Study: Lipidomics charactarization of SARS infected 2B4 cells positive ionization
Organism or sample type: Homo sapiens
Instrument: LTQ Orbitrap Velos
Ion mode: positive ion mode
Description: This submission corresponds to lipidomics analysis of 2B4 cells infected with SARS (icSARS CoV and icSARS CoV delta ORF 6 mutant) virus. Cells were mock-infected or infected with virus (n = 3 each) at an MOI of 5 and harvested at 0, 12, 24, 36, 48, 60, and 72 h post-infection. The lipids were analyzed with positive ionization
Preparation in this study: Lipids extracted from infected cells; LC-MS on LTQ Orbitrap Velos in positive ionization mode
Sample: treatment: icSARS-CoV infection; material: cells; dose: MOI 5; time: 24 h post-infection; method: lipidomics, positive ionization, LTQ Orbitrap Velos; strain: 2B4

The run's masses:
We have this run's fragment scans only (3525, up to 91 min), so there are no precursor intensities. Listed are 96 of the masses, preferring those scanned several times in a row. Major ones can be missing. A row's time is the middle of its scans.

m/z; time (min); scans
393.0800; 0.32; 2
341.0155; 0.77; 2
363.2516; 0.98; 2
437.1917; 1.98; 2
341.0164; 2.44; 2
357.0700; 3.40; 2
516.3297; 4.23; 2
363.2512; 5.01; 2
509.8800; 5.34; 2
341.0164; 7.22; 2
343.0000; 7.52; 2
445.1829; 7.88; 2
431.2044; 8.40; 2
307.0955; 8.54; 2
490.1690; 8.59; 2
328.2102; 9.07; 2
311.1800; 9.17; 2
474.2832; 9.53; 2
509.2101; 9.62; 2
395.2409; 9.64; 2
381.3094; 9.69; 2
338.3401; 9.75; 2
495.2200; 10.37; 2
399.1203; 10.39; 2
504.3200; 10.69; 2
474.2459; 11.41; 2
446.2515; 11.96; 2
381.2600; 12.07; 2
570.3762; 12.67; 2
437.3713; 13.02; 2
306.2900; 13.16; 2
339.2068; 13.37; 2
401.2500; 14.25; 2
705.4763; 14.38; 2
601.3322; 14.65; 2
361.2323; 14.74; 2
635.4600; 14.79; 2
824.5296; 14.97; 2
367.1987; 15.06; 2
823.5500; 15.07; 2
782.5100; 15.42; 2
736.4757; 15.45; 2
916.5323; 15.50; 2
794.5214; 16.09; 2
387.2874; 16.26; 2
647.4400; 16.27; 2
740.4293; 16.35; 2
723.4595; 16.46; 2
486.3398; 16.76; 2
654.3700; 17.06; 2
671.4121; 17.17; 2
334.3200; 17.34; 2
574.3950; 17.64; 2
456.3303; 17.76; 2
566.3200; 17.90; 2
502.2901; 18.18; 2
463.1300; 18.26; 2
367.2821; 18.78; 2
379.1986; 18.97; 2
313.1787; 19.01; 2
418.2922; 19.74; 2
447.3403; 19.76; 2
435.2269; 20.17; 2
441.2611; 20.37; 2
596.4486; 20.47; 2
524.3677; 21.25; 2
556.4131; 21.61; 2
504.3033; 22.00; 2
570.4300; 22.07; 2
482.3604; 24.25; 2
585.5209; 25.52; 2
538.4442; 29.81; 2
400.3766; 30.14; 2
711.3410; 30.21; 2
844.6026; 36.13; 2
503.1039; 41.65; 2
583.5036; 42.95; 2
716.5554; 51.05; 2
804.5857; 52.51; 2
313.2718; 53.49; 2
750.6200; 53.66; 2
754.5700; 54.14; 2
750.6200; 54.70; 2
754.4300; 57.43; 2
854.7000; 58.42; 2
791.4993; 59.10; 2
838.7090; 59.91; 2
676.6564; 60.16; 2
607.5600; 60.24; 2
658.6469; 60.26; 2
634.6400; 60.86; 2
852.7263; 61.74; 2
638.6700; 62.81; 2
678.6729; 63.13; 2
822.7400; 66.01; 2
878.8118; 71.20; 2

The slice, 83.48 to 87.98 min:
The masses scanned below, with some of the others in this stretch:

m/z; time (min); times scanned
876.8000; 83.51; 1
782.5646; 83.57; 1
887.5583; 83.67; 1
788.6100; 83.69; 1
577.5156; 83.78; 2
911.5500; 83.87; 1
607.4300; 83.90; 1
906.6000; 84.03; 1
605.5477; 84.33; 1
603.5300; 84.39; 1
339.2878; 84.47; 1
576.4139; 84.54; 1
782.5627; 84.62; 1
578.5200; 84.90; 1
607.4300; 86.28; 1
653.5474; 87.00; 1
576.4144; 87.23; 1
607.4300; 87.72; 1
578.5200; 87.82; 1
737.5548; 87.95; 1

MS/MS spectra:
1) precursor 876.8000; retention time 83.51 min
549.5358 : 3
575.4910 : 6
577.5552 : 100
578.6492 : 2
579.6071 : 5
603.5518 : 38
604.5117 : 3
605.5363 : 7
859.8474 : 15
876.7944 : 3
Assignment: Ion formula probably C55H106NO6+.
Assigned peaks: 577.5552 C38H73O3+; 579.6071 C39H79O2+; 603.5518 C36H75O6+; 876.7944 precursor

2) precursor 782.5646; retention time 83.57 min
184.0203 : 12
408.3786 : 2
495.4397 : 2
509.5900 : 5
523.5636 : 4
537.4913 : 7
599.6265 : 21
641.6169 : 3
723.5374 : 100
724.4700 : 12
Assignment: Ion formula probably C44H81NO8P+. A better scan would help confirm this.

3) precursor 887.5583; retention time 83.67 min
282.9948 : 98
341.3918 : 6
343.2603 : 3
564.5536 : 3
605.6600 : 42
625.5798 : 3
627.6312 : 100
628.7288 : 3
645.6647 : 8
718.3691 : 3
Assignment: Ion formula probably C45H85NaO13P+. A better scan would help confirm this.

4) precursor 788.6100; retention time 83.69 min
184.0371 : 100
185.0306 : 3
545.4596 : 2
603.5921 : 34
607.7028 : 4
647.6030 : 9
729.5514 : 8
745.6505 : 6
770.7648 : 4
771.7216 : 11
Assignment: Ion formula probably C44H87NO8P+. A better scan would help confirm this. (p = 0.75).
Assigned peaks: 184.0371 C4H11NO5P+

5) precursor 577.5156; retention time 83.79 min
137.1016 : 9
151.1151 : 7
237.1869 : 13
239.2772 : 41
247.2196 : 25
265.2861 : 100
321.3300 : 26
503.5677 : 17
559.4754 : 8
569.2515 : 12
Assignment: Composition C37H69O4+; not identified further. A better scan would help confirm this. Some main peaks are unassigned, so the spectrum may be mixed.

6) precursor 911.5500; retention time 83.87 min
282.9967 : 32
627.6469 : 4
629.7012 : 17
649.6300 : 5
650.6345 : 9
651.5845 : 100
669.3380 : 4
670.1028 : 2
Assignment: Tentatively the lipid PI 40:7 (C49H81O13P, [M+H]+). What was isolated is the M+2 isotope of that ion. (p = 0.60)

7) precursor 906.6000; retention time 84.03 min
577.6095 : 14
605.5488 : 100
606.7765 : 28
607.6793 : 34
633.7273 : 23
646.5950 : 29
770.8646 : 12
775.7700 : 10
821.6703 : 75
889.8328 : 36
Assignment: Ion formula probably C47H89NO13P+. This ion alone may not settle the call.

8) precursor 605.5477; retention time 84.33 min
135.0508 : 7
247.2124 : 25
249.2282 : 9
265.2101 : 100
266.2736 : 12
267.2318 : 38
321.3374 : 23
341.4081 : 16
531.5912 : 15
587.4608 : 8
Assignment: Ion formula probably C39H73O4+. A better scan would help confirm this.

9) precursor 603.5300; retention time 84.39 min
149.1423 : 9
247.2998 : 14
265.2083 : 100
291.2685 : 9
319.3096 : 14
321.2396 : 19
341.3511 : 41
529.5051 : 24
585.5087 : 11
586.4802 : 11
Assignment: Ion formula probably C39H71O4+. A better scan would help confirm this. Some main peaks are unassigned, so the spectrum may be mixed.

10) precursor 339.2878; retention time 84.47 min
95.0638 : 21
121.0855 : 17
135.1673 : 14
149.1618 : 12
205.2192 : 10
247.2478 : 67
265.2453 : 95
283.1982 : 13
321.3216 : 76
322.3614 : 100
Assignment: Ion formula probably C21H39O3+. A better scan would help confirm this. Some main peaks are unassigned, so the spectrum may be mixed.

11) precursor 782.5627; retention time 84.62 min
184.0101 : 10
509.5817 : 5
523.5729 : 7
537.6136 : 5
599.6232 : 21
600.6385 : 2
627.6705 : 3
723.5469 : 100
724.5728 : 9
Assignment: Ion formula probably C44H81NO8P+. A better scan would help confirm this. Some main peaks are unassigned, so the spectrum may be mixed.

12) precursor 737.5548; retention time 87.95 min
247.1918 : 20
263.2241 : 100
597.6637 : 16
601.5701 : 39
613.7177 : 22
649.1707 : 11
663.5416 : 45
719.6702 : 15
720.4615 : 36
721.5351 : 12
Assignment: Candidate ion formulas, none certain: C42H78N2O6P+ 0.12.

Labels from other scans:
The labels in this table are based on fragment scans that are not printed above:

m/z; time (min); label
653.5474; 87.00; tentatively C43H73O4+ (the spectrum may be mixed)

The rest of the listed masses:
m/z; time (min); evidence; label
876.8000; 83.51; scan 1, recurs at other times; tentatively C55H106NO6+ (perhaps background, or a peak's tail)
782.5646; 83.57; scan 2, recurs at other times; tentatively C44H81NO8P+ (perhaps background, or a peak's tail)
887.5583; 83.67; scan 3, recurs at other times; tentatively C45H85NaO13P+ (perhaps background, or a peak's tail)
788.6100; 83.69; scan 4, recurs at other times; tentatively C44H87NO8P+ (perhaps background, or a peak's tail)
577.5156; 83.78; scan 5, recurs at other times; probably C37H69O4+ (the spectrum may be mixed) (perhaps background, or a peak's tail)
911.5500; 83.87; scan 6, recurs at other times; perhaps an isotope peak of C49H82O13P+ (perhaps background, or a peak's tail)
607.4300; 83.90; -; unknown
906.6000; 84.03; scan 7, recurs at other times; tentatively C47H89NO13P+ (perhaps background, or a peak's tail)
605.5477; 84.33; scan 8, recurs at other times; tentatively C39H73O4+ (perhaps background, or a peak's tail)
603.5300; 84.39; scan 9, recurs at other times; tentatively C39H71O4+ (the spectrum may be mixed) (perhaps background, or a peak's tail)
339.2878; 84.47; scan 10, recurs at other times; tentatively C21H39O3+ (the spectrum may be mixed) (perhaps background, or a peak's tail)
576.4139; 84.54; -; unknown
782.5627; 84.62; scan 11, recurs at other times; tentatively C44H81NO8P+ (the spectrum may be mixed) (perhaps background, or a peak's tail)
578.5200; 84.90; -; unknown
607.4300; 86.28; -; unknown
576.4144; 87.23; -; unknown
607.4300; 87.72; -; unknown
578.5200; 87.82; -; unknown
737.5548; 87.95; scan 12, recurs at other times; unknown (perhaps background, or a peak's tail)